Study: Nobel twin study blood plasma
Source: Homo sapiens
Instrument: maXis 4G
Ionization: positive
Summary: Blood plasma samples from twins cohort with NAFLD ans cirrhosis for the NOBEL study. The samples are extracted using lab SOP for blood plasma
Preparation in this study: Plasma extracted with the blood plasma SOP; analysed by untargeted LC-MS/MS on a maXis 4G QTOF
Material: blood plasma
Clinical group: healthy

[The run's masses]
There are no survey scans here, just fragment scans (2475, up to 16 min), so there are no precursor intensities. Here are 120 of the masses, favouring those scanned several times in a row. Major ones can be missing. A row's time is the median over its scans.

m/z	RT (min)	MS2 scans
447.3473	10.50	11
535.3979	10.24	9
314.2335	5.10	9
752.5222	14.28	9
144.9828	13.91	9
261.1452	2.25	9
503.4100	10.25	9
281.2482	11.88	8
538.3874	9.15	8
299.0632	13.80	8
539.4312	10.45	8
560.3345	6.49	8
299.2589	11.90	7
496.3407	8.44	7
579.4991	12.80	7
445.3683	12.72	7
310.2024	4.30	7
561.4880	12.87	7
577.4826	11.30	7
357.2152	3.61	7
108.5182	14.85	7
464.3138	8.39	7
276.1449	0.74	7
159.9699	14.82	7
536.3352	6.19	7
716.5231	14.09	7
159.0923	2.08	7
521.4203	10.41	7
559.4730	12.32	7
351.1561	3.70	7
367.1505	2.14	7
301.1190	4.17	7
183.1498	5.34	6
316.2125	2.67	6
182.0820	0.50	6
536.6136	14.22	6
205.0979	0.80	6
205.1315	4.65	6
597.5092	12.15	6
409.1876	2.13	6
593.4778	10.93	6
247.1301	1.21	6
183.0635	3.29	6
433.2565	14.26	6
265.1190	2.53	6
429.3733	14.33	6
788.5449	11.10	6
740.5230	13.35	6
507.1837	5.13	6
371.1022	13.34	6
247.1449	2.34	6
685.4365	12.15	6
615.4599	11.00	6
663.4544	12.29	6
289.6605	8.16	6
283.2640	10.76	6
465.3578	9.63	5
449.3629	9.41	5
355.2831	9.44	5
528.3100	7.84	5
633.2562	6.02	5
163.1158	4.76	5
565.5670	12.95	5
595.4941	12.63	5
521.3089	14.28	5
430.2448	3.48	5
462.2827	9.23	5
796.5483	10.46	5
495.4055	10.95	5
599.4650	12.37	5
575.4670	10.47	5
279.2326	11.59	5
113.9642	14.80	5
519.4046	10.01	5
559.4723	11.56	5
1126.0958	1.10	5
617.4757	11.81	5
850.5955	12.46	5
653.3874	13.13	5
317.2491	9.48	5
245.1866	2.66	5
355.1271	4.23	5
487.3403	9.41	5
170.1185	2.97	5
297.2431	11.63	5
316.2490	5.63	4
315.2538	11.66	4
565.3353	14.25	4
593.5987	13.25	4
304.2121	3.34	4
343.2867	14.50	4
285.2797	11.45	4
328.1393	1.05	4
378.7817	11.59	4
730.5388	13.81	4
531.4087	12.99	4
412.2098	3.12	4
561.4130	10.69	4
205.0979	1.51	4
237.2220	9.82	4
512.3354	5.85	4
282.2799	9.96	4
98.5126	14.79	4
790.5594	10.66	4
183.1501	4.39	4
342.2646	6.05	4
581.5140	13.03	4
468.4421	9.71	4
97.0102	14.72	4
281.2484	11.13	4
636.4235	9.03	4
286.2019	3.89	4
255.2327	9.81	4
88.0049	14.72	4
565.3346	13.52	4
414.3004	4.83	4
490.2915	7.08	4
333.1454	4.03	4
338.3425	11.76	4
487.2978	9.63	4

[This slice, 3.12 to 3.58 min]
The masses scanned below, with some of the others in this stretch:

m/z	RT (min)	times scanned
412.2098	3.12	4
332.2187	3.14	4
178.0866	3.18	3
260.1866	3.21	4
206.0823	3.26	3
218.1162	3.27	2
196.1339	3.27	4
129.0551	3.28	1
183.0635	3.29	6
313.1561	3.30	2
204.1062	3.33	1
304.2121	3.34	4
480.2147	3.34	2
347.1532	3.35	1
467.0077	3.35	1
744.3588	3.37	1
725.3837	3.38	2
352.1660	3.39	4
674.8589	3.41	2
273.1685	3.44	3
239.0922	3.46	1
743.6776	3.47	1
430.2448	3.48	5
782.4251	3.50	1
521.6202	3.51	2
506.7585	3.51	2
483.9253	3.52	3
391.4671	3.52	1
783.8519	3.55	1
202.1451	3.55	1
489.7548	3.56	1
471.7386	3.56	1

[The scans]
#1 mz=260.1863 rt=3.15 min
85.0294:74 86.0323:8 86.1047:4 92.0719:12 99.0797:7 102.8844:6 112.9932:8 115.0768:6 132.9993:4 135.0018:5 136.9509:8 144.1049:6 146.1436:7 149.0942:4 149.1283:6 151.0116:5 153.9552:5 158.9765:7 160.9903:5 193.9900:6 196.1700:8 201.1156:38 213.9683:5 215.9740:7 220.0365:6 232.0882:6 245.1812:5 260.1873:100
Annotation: The ion is C13H26NO4+. Class: Fatty Acyls.
Peak assignments:
  m/z 85.0294 C4H5O2+
  m/z 92.0719 C3H10NO2+
  m/z 115.0768 C6H11O2+
  m/z 196.1700 C12H22NO+ loss of CH2O2 + H2O
  m/z 260.1873 C13H26NO4+ precursor

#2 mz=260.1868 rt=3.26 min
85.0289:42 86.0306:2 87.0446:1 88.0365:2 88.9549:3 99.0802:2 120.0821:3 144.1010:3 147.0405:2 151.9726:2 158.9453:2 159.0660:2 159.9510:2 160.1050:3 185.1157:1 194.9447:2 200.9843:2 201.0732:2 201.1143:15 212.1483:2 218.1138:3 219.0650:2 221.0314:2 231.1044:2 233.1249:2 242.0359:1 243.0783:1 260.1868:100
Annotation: The ion is C13H26NO4+. Class: Fatty Acyls.
Peak assignments:
  m/z 85.0289 C4H5O2+
  m/z 120.0821 C8H10N+
  m/z 159.0660 C7H11O4+
  m/z 201.1143 C10H17O4+ loss of C3H9N
  m/z 260.1868 C13H26NO4+ precursor

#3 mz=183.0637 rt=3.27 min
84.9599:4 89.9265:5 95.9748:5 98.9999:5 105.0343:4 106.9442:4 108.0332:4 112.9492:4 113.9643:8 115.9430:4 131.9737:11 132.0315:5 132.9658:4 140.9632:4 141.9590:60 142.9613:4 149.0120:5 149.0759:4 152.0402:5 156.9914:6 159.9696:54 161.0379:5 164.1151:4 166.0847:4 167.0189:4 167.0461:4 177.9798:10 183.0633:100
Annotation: Reads as inorganic or metal-containing ion. This scan alone may not settle the call.

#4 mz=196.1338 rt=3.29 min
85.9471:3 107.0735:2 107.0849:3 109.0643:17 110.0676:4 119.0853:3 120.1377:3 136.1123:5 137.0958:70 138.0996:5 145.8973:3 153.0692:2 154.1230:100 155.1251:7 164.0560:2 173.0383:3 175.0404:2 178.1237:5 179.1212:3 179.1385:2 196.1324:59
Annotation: Neutral losses: C2H2O to 154.1230. Candidate ion formulas, none certain: C11H18NO2+ 0.92. Top candidate: [M+H]+ of C11H17NO2. Assuming C11H18NO2+: fragment formulas: 178.1237 C11H16NO+, 154.1230 C9H16NO+, 137.0958 C9H13O+, 136.1123 C9H14N+, 109.0643 C7H9O+.

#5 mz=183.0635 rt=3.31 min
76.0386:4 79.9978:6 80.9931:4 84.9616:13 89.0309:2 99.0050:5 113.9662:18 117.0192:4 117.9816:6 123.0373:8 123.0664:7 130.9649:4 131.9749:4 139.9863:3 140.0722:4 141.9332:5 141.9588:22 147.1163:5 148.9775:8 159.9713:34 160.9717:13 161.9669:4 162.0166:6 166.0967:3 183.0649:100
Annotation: Reads as inorganic or metal-containing ion. This scan alone may not settle the call.

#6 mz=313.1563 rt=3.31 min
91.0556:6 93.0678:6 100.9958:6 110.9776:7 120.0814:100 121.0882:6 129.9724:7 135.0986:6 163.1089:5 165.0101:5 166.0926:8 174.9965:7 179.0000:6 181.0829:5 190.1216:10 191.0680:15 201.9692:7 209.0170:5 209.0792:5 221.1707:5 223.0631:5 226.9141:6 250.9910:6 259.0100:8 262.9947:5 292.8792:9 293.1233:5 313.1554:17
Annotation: [M+H]+ of C18H20N2O3; a weak lead is Phe-Phe, NC(Cc1ccccc1)C(=O)NC(Cc1ccccc1)C(=O)O or something close to it. Class: Carboxylic acids and derivatives.
Peak assignments:
  m/z 91.0556 C7H7+
  m/z 120.0814 C8H10N+
  m/z 163.1089 C6H15N2O3+
  m/z 313.1554 C18H21N2O3+ precursor

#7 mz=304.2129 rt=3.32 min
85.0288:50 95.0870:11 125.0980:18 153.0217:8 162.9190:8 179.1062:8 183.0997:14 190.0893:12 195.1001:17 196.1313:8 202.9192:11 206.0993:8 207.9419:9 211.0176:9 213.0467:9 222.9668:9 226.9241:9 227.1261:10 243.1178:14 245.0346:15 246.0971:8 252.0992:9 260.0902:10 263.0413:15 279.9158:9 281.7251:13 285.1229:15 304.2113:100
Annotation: The ion is C15H30NO5+. This scan alone may not settle the call.

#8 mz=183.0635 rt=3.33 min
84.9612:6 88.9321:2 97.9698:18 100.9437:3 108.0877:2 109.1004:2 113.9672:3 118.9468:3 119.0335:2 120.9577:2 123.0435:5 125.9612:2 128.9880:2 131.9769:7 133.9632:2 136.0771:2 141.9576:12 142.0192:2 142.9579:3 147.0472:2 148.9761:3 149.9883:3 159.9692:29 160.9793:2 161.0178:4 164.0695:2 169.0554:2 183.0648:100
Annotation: Reads as inorganic or metal-containing ion. This scan alone may not settle the call.

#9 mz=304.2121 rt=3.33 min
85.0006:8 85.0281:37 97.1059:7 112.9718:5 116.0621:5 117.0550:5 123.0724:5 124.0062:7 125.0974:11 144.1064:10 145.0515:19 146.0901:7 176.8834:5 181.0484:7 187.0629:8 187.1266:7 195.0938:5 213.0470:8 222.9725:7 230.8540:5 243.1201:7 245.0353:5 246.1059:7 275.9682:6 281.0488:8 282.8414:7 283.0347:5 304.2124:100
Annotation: Best ion formula, uncertain: C15H30NO5+.

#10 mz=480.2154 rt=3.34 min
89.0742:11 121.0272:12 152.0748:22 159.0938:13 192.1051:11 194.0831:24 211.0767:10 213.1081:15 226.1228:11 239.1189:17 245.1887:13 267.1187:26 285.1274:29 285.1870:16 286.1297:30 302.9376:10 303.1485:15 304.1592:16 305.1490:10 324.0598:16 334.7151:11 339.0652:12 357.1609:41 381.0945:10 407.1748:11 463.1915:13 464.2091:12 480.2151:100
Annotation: Neutral losses: NH3 to 463.1915. Candidate ion formulas, none certain: C23H34N3O6S+ 0.20.

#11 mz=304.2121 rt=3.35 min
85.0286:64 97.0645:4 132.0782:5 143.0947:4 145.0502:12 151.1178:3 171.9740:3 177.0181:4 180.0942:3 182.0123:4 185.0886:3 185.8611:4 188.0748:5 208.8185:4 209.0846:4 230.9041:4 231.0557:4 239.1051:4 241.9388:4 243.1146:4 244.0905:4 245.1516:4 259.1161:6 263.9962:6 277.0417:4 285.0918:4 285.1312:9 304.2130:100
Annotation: Best ion formula, uncertain: C15H30NO5+.
Peak assignments:
  m/z 85.0286 C4H5O2+
  m/z 97.0645 C6H9O+
  m/z 145.0502 C6H9O4+
  m/z 304.2130 C15H30NO5+ precursor

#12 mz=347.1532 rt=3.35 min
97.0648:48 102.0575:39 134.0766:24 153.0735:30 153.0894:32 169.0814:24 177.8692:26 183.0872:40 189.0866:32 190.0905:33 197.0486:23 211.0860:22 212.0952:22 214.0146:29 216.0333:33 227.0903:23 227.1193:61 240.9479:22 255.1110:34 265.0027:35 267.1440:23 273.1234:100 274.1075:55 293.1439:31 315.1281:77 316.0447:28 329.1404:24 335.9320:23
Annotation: Neutral losses: CH4O to 315.1281.

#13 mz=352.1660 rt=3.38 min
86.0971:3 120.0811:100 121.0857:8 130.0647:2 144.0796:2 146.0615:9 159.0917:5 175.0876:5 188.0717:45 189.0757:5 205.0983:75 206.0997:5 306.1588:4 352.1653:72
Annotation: H-phe-trp-oh, C20H21N3O3, [M+H]+, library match (level 2). SMILES NC(Cc1ccccc1)C(=O)NC(Cc1c[nH]c2ccccc12)C(=O)O. Belongs to Organic acids and derivatives / Carboxylic acids and derivatives.
Peak assignments:
  m/z 86.0971 C5H12N+
  m/z 120.0811 C8H10N+ phenylalanine immonium
  m/z 146.0615 C9H8NO+
  m/z 159.0917 C10H11N2+ tryptophan immonium
  m/z 175.0876 C10H11N2O+
  m/z 188.0717 C11H10NO2+ (*C(Cc1c[nH]c2ccccc12)C(=O)O)
  m/z 205.0983 C11H13N2O2+ (*NC(Cc1c[nH]c2ccccc12)C(=O)O)
  m/z 352.1653 C20H22N3O3+ precursor

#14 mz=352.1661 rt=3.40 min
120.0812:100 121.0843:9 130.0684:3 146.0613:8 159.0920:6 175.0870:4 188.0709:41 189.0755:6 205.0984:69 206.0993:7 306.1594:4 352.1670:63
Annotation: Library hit: H-phe-trp-oh; C20H21N3O3; [M+H]+; c1ccc(CC(N)C(=O)NC(Cc2c[nH]c3ccccc23)C(=O)O)cc1.
Peak assignments:
  m/z 120.0812 C8H10N+ phenylalanine immonium
  m/z 146.0613 C9H8NO+
  m/z 159.0920 C10H11N2+ tryptophan immonium
  m/z 175.0870 C10H11N2O+
  m/z 188.0709 C11H10NO2+ (*C(Cc1c[nH]c2ccccc12)C(=O)O)
  m/z 205.0984 C11H13N2O2+ (*NC(Cc1c[nH]c2ccccc12)C(=O)O)
  m/z 352.1670 C20H22N3O3+ precursor

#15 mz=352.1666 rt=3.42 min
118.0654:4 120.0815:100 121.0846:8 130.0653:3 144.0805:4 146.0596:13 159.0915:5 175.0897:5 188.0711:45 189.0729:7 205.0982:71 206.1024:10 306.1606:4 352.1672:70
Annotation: Putatively H-phe-trp-oh (C20H21N3O3, [M+H]+): NC(Cc1ccccc1)C(=O)NC(Cc1c[nH]c2ccccc12)C(=O)O. (Organic acids and derivatives / Carboxylic acids and derivatives).
Peak assignments:
  m/z 120.0815 C8H10N+ phenylalanine immonium
  m/z 130.0653 C9H8N+ indolylmethyl (quinolinium)
  m/z 159.0915 C10H11N2+ tryptophan immonium
  m/z 188.0711 C11H10NO2+ (*C(Cc1c[nH]c2ccccc12)C(=O)O)
  m/z 205.0982 C11H13N2O2+ (*NC(Cc1c[nH]c2ccccc12)C(=O)O)
  m/z 306.1606 C19H20N3O+ loss of CH2O2
  m/z 352.1672 C20H22N3O3+ precursor

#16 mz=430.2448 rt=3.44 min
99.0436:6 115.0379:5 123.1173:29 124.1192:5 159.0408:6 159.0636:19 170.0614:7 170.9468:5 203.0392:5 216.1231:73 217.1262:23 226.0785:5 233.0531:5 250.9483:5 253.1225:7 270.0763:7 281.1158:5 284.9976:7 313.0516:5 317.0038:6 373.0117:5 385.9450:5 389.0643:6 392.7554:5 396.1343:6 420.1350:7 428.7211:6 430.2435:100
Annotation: [M+H]+ of C21H35NO8, probably COC(=O)CCC(=O)OCCN1C(C)(C)CC(OC(=O)CCC(=O)OC)CC1(C)C. This scan alone may not settle the call.
Chance of each structure for C21H35NO8 [M+H]+:
  0.72 COC(=O)CCC(=O)OCCN1C(C)(C)CC(OC(=O)CCC(=O)OC)CC1(C)C
  0.28 something else
Peak assignments:
  m/z 99.0436 C5H7O2+
  m/z 123.1173 C9H15+
  m/z 170.0614 C11H8NO+
  m/z 216.1231 C10H18NO4+
  m/z 430.2435 C21H36NO8+ precursor

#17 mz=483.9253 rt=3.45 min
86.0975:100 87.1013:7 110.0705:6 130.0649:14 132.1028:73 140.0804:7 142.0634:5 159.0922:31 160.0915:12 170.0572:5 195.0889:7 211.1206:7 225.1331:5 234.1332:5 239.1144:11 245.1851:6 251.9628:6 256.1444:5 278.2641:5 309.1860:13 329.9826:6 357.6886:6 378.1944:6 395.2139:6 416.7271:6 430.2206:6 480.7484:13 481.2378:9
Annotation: Low-mass fragments fit 159.0922 C10H11N2+, 132.1028 C6H14NO2+, 130.0649 C9H8N+, 86.0975 C5H12N+. Often a marker: 159.0922 (tryptophan immonium), 86.0975 (leucine or isoleucine immonium); isomers are possible.

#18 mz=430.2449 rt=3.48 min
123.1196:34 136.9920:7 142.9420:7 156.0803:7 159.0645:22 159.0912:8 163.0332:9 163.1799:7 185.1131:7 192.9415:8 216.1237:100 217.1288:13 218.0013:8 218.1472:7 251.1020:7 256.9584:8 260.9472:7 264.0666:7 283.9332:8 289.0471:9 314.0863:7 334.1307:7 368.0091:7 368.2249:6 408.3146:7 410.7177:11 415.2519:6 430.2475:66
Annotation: Best ion formula, uncertain: C21H36NO8+. This scan alone may not settle the call.
Peak assignments:
  m/z 216.1237 C10H18NO4+
  m/z 430.2475 C21H36NO8+ precursor

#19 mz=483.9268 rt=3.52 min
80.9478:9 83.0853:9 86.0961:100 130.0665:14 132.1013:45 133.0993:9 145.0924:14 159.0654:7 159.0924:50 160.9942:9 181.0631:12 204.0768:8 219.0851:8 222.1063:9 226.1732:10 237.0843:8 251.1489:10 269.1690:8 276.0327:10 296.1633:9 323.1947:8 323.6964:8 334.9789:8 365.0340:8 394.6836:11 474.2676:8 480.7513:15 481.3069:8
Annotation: Low-mass fragments fit 159.0924 C10H11N2+, 130.0665 C9H8N+, 86.0961 C5H12N+, 83.0853 C6H11+. Often a marker: 159.0924 (tryptophan immonium), 86.0961 (leucine or isoleucine immonium); isomers are possible.

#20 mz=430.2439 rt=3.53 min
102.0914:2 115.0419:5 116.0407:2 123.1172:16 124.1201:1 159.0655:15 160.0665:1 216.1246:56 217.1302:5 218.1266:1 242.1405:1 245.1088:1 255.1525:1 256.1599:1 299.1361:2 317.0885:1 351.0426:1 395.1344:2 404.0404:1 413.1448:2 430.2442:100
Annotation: Likely formula C21H35NO8 ([M+H]+, ion C21H36NO8+).
Chance of each structure for C21H35NO8 [M+H]+:
  0.53 COC(=O)CCC(=O)OCCN1C(C)(C)CC(OC(=O)CCC(=O)OC)CC1(C)C
  0.47 something else
Peak assignments:
  m/z 123.1172 C9H15+
  m/z 159.0655 C7H11O4+
  m/z 216.1246 C10H18NO4+
  m/z 430.2442 C21H36NO8+ precursor

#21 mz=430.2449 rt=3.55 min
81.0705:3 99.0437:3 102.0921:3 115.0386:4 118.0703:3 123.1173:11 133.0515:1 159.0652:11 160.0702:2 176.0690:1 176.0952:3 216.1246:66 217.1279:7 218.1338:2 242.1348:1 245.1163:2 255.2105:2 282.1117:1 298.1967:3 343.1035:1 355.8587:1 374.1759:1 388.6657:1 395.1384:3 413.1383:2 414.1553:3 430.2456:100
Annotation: Likely formula C21H35NO8 ([M+H]+, ion C21H36NO8+).
Chance of each structure for C21H35NO8 [M+H]+:
  0.53 COC(=O)CCC(=O)OCCN1C(C)(C)CC(OC(=O)CCC(=O)OC)CC1(C)C
  0.47 something else
Peak assignments:
  m/z 81.0705 C6H9+
  m/z 99.0437 C5H7O2+
  m/z 115.0386 C5H7O3+
  m/z 123.1173 C9H15+
  m/z 159.0652 C7H11O4+
  m/z 216.1246 C10H18NO4+
  m/z 430.2456 C21H36NO8+ precursor

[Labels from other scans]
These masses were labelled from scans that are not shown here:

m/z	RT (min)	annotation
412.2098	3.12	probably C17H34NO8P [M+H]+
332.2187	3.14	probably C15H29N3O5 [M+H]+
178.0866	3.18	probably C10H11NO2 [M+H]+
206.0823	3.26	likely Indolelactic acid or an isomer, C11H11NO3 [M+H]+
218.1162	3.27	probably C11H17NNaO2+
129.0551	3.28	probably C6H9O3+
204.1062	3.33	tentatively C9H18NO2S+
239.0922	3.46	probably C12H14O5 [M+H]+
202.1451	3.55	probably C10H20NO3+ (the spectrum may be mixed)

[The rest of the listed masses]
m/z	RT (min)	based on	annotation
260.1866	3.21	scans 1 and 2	C13H26NO4+
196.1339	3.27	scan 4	unknown
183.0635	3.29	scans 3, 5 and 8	probably an inorganic or metal-containing ion
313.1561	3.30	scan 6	tentatively Phe-Phe or an isomer, C18H20N2O3 [M+H]+
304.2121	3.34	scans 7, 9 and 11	probably C15H30NO5+
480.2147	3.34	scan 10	unknown
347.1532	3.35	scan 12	unknown
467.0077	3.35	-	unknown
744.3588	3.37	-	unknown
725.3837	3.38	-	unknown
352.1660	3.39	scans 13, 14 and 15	putatively H-phe-trp-oh, C20H21N3O3 [M+H]+
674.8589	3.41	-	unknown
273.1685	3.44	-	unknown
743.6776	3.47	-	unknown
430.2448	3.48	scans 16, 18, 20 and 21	likely COC(=O)CCC(=O)OCCN1C(C)(C)CC(OC(=O)CCC(=O)OC)CC1(C)C, C21H35NO8 [M+H]+, usually a lab contaminant
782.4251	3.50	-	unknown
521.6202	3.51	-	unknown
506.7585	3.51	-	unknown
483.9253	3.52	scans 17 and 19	unknown
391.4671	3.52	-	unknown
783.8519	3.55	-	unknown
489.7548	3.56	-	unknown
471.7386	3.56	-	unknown